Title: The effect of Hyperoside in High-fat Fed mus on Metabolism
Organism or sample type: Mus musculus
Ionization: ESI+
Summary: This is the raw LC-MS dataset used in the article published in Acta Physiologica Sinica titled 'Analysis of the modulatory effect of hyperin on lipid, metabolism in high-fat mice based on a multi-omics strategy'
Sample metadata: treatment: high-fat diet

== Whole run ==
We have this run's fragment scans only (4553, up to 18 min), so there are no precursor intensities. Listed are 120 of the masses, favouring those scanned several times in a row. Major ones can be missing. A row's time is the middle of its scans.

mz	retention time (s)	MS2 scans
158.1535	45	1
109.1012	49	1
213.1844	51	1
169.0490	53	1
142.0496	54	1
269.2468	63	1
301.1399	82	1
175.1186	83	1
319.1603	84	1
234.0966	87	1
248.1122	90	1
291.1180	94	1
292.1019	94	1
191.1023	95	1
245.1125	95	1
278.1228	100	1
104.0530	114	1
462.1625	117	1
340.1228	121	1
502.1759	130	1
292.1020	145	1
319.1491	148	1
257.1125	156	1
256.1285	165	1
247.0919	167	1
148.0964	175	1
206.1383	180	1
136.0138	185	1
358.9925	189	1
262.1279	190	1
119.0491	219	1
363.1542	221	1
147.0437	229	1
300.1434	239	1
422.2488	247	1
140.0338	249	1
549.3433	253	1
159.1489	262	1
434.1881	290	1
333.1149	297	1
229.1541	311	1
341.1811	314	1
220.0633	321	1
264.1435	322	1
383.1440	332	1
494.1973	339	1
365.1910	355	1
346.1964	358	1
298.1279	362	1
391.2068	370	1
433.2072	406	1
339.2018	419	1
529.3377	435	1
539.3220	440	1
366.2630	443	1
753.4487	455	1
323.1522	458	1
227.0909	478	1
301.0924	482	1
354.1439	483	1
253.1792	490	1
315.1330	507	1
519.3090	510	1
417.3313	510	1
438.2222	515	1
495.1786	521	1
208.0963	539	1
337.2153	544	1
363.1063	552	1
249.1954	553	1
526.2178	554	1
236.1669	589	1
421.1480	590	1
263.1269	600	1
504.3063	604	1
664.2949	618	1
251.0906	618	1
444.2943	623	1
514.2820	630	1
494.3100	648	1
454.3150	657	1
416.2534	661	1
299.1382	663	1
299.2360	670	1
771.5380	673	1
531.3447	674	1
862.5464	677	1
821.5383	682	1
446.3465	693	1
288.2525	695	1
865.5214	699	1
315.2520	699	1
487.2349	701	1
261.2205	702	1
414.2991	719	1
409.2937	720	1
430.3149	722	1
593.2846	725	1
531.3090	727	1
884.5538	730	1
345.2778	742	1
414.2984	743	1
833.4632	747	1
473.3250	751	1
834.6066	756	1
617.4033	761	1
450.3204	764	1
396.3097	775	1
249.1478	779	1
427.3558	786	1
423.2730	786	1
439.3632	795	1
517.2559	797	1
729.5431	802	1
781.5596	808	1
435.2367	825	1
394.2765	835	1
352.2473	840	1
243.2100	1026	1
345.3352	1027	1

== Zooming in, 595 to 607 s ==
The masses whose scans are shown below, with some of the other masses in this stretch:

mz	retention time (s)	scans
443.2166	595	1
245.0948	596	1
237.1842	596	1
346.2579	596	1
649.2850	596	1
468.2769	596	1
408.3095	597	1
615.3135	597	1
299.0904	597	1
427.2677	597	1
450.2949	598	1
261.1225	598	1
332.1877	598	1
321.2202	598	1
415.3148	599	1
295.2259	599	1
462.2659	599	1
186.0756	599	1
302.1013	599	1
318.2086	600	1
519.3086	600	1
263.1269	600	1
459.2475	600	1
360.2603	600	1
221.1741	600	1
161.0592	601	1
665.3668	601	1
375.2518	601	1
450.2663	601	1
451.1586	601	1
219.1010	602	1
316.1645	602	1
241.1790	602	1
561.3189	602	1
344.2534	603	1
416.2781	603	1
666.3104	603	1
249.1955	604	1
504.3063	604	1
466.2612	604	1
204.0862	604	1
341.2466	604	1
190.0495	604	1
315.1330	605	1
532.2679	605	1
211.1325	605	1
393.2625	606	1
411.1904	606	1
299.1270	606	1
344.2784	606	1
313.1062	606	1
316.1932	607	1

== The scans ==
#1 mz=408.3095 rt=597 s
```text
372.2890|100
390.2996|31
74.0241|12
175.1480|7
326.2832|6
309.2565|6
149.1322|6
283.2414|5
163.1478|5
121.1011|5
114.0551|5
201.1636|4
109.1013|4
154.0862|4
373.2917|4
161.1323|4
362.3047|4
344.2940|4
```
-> C24H42NO4+; most likely C24H41NO4 as [M+H]+. No structure assigned. Likely class: Steroids and steroid derivatives.
Peak formulas, by exact mass: 390.2996: C24H40NO3+; 372.2890: C24H38NO2+; 326.2832: C23H36N+; 309.2565: C23H33+; 283.2414: C21H31+; 201.1636: C15H21+; 175.1480: C13H19+; 163.1478: C12H19+; 149.1322: C11H17+; 121.1011: C9H13+; 114.0551: C5H8NO2+; 109.1013: C8H13+; 74.0241: C2H4NO2+
Candidates for C24H41NO4 [M+H]+, with the chance of each: CC(CC(N)C(=O)O)C1CCC2C3CCC4CC(O)CCC4(C)C3CC(O)C12C (in silico) (5%); CC(CC(N)C(=O)O)C1CCC2C3C(O)CC4CCCCC4(C)C3CC(O)C12C (4%); CC(CC(N)C(=O)O)C1CCC2C3C(O)CC4CC(O)CCC4(C)C3CCC12C (in silico) (4%); something else (87%)

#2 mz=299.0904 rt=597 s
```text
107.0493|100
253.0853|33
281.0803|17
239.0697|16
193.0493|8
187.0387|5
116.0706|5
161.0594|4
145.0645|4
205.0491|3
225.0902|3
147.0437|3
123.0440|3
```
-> The ion is C17H15O5+.
Peak formulas, by exact mass: 281.0803: C17H13O4+; 253.0853: C16H13O3+; 239.0697: C15H11O3+; 193.0493: C10H9O4+; 187.0387: C11H7O3+; 107.0493: C7H7O+

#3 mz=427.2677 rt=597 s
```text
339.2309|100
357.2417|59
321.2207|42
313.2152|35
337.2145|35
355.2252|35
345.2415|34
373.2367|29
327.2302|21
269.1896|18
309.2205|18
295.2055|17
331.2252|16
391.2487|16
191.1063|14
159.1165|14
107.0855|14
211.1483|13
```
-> Tentative composition C23H39O7+.

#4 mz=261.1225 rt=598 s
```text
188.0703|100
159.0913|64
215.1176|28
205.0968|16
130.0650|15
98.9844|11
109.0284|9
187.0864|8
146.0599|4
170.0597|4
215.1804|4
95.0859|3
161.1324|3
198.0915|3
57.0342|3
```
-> C14H17N2O3+; most likely C14H16N2O3 as [M+H]+. No structure assigned.
Peak formulas, by exact mass: 215.1176: C13H15N2O+; 205.0968: C11H13N2O2+; 188.0703: C11H10NO2+; 187.0864: C11H11N2O+; 159.0913: C10H11N2+; 146.0599: C9H8NO+; 130.0650: C9H8N+; 109.0284: C6H5O2+
Candidates for C14H16N2O3 [M+H]+, with the chance of each: 3-(1H-indol-3-yl)-2-(propanoylamino)propanoic acid, CCC(=O)NC(Cc1c[nH]c2ccccc12)C(=O)O (in silico) (12%); something else (88%)

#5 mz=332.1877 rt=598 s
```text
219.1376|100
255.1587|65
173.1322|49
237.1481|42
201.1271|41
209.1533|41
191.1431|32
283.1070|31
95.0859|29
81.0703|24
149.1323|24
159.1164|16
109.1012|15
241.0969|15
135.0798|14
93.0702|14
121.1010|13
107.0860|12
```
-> The ion is C16H30NO4S+.
Peak formulas, by exact mass: 255.1587: C14H23O4+; 237.1481: C14H21O3+; 219.1376: C14H19O2+; 209.1533: C13H21O2+; 201.1271: C14H17O+; 191.1431: C13H19O+; 173.1322: C13H17+; 159.1164: C12H15+; 149.1323: C11H17+; 135.0798: C9H11O+; 121.1010: C9H13+; 109.1012: C8H13+; 107.0860: C8H11+; 95.0859: C7H11+; 93.0702: C7H9+; 81.0703: C6H9+

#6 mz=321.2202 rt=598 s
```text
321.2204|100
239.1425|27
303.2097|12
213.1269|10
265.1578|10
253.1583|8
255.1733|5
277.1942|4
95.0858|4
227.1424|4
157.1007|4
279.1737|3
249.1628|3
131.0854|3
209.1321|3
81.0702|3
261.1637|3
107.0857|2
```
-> Tentative composition C23H29O+.
Peak formulas, by exact mass: 321.2204: precursor; 303.2097: C23H27+; 279.1737: C20H23O+; 277.1942: C21H25+; 265.1578: C19H21O+; 261.1637: C20H21+; 255.1733: C18H23O+; 253.1583: C18H21O+; 249.1628: C19H21+; 239.1425: C17H19O+; 227.1424: C16H19O+; 213.1269: C15H17O+; 209.1321: C16H17+; 157.1007: C12H13+; 131.0854: C10H11+; 107.0857: C8H11+; 95.0858: C7H11+; 81.0702: C6H9+

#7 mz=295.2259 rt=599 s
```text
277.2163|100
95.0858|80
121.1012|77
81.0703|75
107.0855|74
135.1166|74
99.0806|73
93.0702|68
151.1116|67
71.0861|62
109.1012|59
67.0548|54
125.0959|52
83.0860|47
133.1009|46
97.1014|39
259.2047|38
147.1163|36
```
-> The ion is C18H31O3+.
Peak formulas, by exact mass: 277.2163: C18H29O2+; 259.2047: C18H27O+; 151.1116: C10H15O+; 147.1163: C11H15+; 135.1166: C10H15+; 133.1009: C10H13+; 125.0959: C8H13O+; 121.1012: C9H13+; 109.1012: C8H13+; 107.0855: C8H11+; 99.0806: C6H11O+; 97.1014: C7H13+; 95.0858: C7H11+; 93.0702: C7H9+; 83.0860: C6H11+; 81.0703: C6H9+; 71.0861: C5H11+; 67.0548: C5H7+

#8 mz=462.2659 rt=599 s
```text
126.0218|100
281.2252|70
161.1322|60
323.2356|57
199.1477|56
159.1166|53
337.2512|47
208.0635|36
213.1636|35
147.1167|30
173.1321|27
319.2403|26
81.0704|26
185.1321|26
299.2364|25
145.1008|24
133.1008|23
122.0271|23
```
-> Tentative composition C26H40NO4S+.
Peak formulas, by exact mass: 299.2364: C21H31O+; 213.1636: C16H21+; 208.0635: C7H14NO4S+; 199.1477: C15H19+; 185.1321: C14H17+; 173.1321: C13H17+; 161.1322: C12H17+; 159.1166: C12H15+; 147.1167: C11H15+; 145.1008: C11H13+; 133.1008: C10H13+; 126.0218: C2H8NO3S+; 122.0271: C3H8NO2S+; 81.0704: C6H9+

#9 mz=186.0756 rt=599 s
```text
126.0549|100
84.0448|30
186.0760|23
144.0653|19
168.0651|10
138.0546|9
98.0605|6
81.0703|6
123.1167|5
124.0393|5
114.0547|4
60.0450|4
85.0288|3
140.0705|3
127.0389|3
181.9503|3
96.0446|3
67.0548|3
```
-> The ion is C8H12NO4+.
Peak formulas, by exact mass: 186.0760: precursor; 168.0651: C8H10NO3+; 144.0653: C6H10NO3+; 138.0546: C7H8NO2+; 126.0549: C6H8NO2+; 124.0393: C6H6NO2+; 114.0547: C5H8NO2+; 98.0605: C5H8NO+; 84.0448: C4H6NO+; 81.0703: C6H9+; 60.0450: C2H6NO+
Candidates, with the chance of each: CC(=O)NC1C2OCC(O2)C(O)C1O as [M+H-H2O]+ (6%); N-acetylglucosamine, CC(=O)NC1C(O)OC(CO)C(O)C1O as [M+H-2H2O]+ (5%); CC(=O)NC1=CC(O)C(CO)OC1O as [M+H-H2O]+ (3%); something else (86%)

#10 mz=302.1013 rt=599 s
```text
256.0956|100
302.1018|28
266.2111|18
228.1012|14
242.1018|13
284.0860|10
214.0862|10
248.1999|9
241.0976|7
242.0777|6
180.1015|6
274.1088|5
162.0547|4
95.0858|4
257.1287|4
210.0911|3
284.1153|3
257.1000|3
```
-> C16H16NO5+; most likely C16H15NO5 as [M+H]+. No structure assigned.

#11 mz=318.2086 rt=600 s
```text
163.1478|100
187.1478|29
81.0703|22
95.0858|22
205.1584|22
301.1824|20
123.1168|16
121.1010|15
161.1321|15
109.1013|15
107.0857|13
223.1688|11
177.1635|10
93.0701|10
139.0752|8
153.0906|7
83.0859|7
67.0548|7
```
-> C16H32NO3S+; most likely C16H28O3S as [M+NH4]+. No structure assigned.
Peak formulas, by exact mass: 301.1824: C16H29O3S+; 223.1688: C14H23O2+; 205.1584: C14H21O+; 187.1478: C14H19+; 177.1635: C13H21+; 163.1478: C12H19+; 161.1321: C12H17+; 153.0906: C9H13O2+; 139.0752: C8H11O2+; 123.1168: C9H15+; 121.1010: C9H13+; 109.1013: C8H13+; 107.0857: C8H11+; 95.0858: C7H11+; 93.0701: C7H9+; 83.0859: C6H11+; 81.0703: C6H9+; 67.0548: C5H7+

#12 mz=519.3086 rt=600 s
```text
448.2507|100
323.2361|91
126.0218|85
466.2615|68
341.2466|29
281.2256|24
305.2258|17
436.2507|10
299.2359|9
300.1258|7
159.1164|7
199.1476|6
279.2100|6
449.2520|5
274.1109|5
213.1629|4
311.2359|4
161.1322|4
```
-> C25H47N2O7S+; most likely C25H43NO7S as [M+NH4]+. No structure assigned.
Peak formulas, by exact mass: 466.2615: C25H40NO5S+; 448.2507: C25H38NO4S+; 436.2507: C24H38NO4S+; 341.2466: C23H33O2+; 311.2359: C22H31O+; 300.1258: C14H22NO4S+; 281.2256: C21H29+; 274.1109: C12H20NO4S+; 213.1629: C16H21+; 199.1476: C15H19+; 161.1322: C12H17+; 159.1164: C12H15+; 126.0218: C2H8NO3S+
Candidates for C25H43NO7S [M+NH4]+, with the chance of each: CC(CC(=O)NCCS(=O)(=O)O)C1CCC2C3C(O)C(O)C4CC(O)CCC4(C)C3CCC12C (in silico) (10%); CC(CC(=O)NCCS(=O)(=O)O)C1CCC2C3C(O)CC4CC(O)CCC4(C)C3CC(O)C12C (8%); something else (82%)

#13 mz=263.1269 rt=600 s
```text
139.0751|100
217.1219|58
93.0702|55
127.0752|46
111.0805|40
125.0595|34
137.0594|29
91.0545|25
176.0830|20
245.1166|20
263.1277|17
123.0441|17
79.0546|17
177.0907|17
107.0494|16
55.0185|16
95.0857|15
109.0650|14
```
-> The ion is C15H19O4+.
Peak formulas, by exact mass: 263.1277: precursor; 245.1166: C15H17O3+; 217.1219: C14H17O2+; 177.0907: C11H13O2+; 176.0830: C11H12O2+•; 139.0751: C8H11O2+; 137.0594: C8H9O2+; 127.0752: C7H11O2+; 125.0595: C7H9O2+; 123.0441: C7H7O2+; 111.0805: C7H11O+; 109.0650: C7H9O+; 107.0494: C7H7O+; 95.0857: C7H11+; 93.0702: C7H9+; 91.0545: C7H7+; 79.0546: C6H7+; 55.0185: C3H3O+

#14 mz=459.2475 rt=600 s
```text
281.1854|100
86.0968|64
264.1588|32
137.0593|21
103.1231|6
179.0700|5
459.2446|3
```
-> C25H35N2O6+; most likely C25H34N2O6 as [M+H]+. No structure assigned.
Peak formulas, by exact mass: 459.2446: precursor; 281.1854: C15H25N2O3+; 264.1588: C15H22NO3+; 179.0700: C10H11O3+; 137.0593: C8H9O2+; 103.1231: C5H15N2+; 86.0968: C5H12N+
Candidates for C25H34N2O6 [M+H]+, with the chance of each: COc1cc(CCC(=O)NCCCCCNC(=O)CCc2ccc(O)c(OC)c2)ccc1O (in silico) (18%); COc1ccc(CCC(=O)NCCCCCNC(=O)CCc2ccc(OC)c(O)c2)cc1O (in silico) (3%); something else (79%)

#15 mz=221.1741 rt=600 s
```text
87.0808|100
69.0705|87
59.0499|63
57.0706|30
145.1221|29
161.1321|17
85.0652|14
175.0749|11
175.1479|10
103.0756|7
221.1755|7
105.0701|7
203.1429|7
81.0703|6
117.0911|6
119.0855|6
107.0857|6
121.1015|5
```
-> C11H25O4+; most likely C11H24O4 as [M+H]+. No structure assigned.
Peak formulas, by exact mass: 221.1755: precursor; 145.1221: C8H17O2+; 121.1015: C9H13+; 119.0855: C9H11+; 117.0911: C6H13O2+; 107.0857: C8H11+; 105.0701: C8H9+; 103.0756: C5H11O2+; 87.0808: C5H11O+; 85.0652: C5H9O+; 81.0703: C6H9+; 69.0705: C5H9+; 59.0499: C3H7O+; 57.0706: C4H9+

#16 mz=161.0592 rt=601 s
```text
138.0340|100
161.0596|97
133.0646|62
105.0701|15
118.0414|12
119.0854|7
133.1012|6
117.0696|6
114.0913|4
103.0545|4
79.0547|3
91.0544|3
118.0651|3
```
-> Mass differences fit CO to 133.0646. Low-mass fragments fit 117.0696 C9H9+, 105.0701 C8H9+. No confident formula. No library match.

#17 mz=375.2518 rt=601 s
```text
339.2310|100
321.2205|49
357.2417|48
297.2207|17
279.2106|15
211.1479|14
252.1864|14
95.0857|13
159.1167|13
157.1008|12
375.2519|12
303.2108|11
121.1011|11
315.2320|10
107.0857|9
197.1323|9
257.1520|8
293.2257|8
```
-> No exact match. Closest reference: a known compound, CC(CCC(=O)O)C1CCC2C3C(=O)CC4CC(=O)CCC4(C)C3CCC12C ([M+H]+ 389.2686), shifted by -14.0157 (-CH2). 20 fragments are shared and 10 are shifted. Formula C23H34O4, [M+H]+. The formula is firmer than the structure.
Peak formulas, by exact mass: 375.2519: precursor; 357.2417: C23H33O3+; 339.2310: C23H31O2+; 321.2205: C23H29O+; 303.2108: C23H27+; 211.1479: C16H19+; 197.1323: C15H17+; 159.1167: C12H15+; 157.1008: C12H13+; 121.1011: C9H13+; 107.0857: C8H11+; 95.0857: C7H11+

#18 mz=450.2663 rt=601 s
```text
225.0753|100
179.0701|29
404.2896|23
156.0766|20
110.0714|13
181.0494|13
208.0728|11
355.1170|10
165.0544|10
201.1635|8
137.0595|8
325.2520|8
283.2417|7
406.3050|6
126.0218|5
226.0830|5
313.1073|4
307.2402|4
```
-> Low-mass fragments fit 156.0766 C6H10N3O2+, 110.0714 C5H8N3+. No confident formula. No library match.

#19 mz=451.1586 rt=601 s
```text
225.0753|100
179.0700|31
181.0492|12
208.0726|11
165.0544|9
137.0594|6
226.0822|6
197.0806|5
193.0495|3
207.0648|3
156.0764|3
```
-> The ion is C22H27O10+.
Peak formulas, by exact mass: 225.0753: C11H13O5+; 208.0726: C11H12O4+•; 197.0806: C10H13O4+; 181.0492: C9H9O4+; 179.0700: C10H11O3+; 165.0544: C9H9O3+; 137.0594: C8H9O2+

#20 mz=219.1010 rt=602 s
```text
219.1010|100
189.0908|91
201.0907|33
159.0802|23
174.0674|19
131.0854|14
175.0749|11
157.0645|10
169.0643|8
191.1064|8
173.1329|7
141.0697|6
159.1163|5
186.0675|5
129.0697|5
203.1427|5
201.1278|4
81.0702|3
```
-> The ion is C13H15O3+.
Peak formulas, by exact mass: 219.1010: precursor; 201.0907: C13H13O2+; 191.1064: C12H15O2+; 189.0908: C12H13O2+; 175.0749: C11H11O2+; 174.0674: C11H10O2+•; 169.0643: C12H9O+; 159.0802: C11H11O+; 157.0645: C11H9O+; 141.0697: C11H9+; 131.0854: C10H11+; 129.0697: C10H9+

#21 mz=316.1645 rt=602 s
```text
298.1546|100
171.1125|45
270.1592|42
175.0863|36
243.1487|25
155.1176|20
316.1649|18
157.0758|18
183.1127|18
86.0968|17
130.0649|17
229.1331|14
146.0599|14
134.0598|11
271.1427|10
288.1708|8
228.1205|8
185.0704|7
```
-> Level 3: C17H21N3O3 | [M+H]+ | CC(C)CC1NC(=O)C2CC3(O)c4ccccc4NC3N2C1=O or isomer.
Peak formulas, by exact mass: 316.1649: precursor; 298.1546: C17H20N3O2+; 288.1708: C16H22N3O2+; 270.1592: C16H20N3O+; 243.1487: C15H19N2O+; 185.0704: C11H9N2O+; 183.1127: C9H15N2O2+; 175.0863: C10H11N2O+; 171.1125: C8H15N2O2+; 157.0758: C10H9N2+; 155.1176: C8H15N2O+; 146.0599: C9H8NO+; 134.0598: C8H8NO+; 130.0649: C9H8N+; 86.0968: C5H12N+

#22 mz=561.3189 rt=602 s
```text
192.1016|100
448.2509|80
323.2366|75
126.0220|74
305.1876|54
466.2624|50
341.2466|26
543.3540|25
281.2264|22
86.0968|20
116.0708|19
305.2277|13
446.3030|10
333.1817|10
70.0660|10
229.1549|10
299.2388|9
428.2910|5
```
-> Tentative composition C27H49N2O8S+.
Peak formulas, by exact mass: 466.2624: C25H40NO5S+; 448.2509: C25H38NO4S+; 323.2366: C15H35N2O3S+; 281.2264: C21H29+; 229.1549: C11H21N2O3+; 192.1016: C11H14NO2+; 126.0220: C2H8NO3S+; 116.0708: C5H10NO2+; 86.0968: C5H12N+; 70.0660: C4H8N+

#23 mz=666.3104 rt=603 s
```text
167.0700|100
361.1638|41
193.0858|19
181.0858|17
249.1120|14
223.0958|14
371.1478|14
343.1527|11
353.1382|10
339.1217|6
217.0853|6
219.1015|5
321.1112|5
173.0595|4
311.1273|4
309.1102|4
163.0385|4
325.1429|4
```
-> C33H48NO13+; most likely C33H44O13 as [M+NH4]+. No structure assigned.
Peak formulas, by exact mass: 371.1478: C21H23O6+; 361.1638: C20H25O6+; 353.1382: C21H21O5+; 343.1527: C20H23O5+; 339.1217: C20H19O5+; 321.1112: C20H17O4+; 311.1273: C19H19O4+; 249.1120: C14H17O4+; 223.0958: C12H15O4+; 219.1015: C13H15O3+; 217.0853: C13H13O3+; 193.0858: C11H13O3+; 181.0858: C10H13O3+; 173.0595: C11H9O2+; 167.0700: C9H11O3+

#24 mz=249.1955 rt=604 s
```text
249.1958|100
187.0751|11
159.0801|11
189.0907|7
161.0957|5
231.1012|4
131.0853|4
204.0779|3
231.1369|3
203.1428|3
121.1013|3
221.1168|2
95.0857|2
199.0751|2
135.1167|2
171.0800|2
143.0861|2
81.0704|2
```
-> Low-mass fragments fit 135.1167 C10H15+, 131.0853 C10H11+, 121.1013 C9H13+, 95.0857 C7H11+. No confident formula. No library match.

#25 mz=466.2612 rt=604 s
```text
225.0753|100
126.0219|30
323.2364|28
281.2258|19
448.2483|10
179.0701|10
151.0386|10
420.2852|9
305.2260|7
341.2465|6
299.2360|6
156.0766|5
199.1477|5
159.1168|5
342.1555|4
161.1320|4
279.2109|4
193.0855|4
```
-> Tentative composition C25H40NO5S+.
Peak formulas, by exact mass: 341.2465: C23H33O2+; 323.2364: C23H31O+; 305.2260: C23H29+; 299.2360: C21H31O+; 281.2258: C21H29+; 279.2109: C21H27+; 225.0753: C11H13O5+; 199.1477: C15H19+; 179.0701: C10H11O3+; 161.1320: C12H17+; 159.1168: C12H15+; 151.0386: C8H7O3+; 126.0219: C2H8NO3S+

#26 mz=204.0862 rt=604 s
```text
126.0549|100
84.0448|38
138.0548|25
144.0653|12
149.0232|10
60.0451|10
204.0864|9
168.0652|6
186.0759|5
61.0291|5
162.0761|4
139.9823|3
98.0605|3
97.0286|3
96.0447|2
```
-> [M+H-H2O]+, C8H15NO6, CC(O)=NC1C(O)OC(CO)C(O)C1O, N-acetylglucosamine [level 2].
Peak formulas, by exact mass: 204.0864: precursor; 186.0759: C8H12NO4+; 168.0652: C8H10NO3+; 162.0761: C6H12NO4+; 144.0653: C6H10NO3+; 138.0548: C7H8NO2+; 126.0549: C6H8NO2+; 98.0605: C5H8NO+; 97.0286: C5H5O2+; 96.0447: C5H6NO+; 84.0448: C4H6NO+; 61.0291: C2H5O2+; 60.0451: C2H6NO+

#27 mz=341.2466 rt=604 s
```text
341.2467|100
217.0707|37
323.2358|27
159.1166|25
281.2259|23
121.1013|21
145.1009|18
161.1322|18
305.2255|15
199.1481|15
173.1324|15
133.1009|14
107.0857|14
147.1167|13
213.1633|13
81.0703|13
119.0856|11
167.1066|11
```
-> Mass differences fit H2O to 323.2358, 2 H2O to 305.2255, C2H4O2 to 281.2259. Low-mass fragments fit 173.1324 C13H17+, 167.1066 C10H15O2+, 161.1322 C12H17+, 159.1166 C12H15+, 147.1167 C11H15+, 145.1009 C11H13+, 133.1009 C10H13+, 121.1013 C9H13+, 119.0856 C9H11+, 107.0857 C8H11+, 81.0703 C6H9+. No confident formula. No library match.

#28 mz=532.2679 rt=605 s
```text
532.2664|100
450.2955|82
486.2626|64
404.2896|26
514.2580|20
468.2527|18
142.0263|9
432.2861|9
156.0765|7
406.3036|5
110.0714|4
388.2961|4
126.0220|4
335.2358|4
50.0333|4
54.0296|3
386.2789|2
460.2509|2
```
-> Mass differences fit H2O to 514.2580, CH2O2 to 486.2626, CH2O2 + H2O to 468.2527. Low-mass fragments fit 156.0765 C6H10N3O2+, 110.0714 C5H8N3+. Ranked ion formulas (unconfirmed): C24H42N3O8S+ 0.44. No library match.

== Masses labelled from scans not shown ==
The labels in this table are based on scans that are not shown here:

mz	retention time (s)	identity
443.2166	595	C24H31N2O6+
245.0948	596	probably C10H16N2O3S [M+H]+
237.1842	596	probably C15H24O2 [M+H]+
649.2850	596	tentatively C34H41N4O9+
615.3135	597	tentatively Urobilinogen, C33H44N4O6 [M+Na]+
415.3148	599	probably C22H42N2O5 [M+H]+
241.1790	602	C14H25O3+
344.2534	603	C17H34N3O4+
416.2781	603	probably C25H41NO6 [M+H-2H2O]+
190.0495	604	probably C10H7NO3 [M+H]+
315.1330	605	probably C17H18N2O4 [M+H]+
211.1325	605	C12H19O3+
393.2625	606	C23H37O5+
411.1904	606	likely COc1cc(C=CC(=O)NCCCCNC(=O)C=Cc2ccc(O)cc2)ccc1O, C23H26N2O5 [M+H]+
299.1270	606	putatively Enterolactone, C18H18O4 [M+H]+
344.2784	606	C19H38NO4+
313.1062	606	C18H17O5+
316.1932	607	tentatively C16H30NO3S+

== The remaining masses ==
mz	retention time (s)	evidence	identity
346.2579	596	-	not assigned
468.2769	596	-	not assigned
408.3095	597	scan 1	probably C24H41NO4 [M+H]+
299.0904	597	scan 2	C17H15O5+
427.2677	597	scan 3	tentatively C23H39O7+
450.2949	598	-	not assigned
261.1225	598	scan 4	probably C14H16N2O3 [M+H]+
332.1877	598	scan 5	C16H30NO4S+
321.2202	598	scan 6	tentatively C23H29O+
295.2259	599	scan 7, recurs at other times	C18H31O3+ (perhaps background, or a peak's tail)
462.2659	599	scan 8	tentatively C26H40NO4S+
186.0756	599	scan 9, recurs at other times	C8H12NO4+ (perhaps background, or a peak's tail)
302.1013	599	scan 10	probably C16H15NO5 [M+H]+
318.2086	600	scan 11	probably C16H28O3S [M+NH4]+
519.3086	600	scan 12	probably C25H43NO7S [M+NH4]+
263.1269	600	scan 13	C15H19O4+
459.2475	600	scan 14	probably C25H34N2O6 [M+H]+
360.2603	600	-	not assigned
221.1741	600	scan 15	probably C11H24O4 [M+H]+
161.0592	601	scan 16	not assigned
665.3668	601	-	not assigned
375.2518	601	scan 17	probably C23H34O4 [M+H]+
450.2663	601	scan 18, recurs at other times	not assigned (perhaps background, or a peak's tail)
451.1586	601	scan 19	C22H27O10+
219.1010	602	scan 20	C13H15O3+
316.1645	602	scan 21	tentatively CC(C)CC1NC(=O)C2CC3(O)c4ccccc4NC3N2C1=O or an isomer, C17H21N3O3 [M+H]+
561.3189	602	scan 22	tentatively C27H49N2O8S+
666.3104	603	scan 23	probably C33H44O13 [M+NH4]+
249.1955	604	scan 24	not assigned
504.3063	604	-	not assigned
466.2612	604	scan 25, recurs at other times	tentatively C25H40NO5S+ (perhaps background, or a peak's tail)
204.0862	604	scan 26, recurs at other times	putatively N-acetylglucosamine, C8H15NO6 [M+H-H2O]+ (perhaps background, or a peak's tail)
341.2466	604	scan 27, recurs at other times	not assigned (perhaps background, or a peak's tail)
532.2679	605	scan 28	not assigned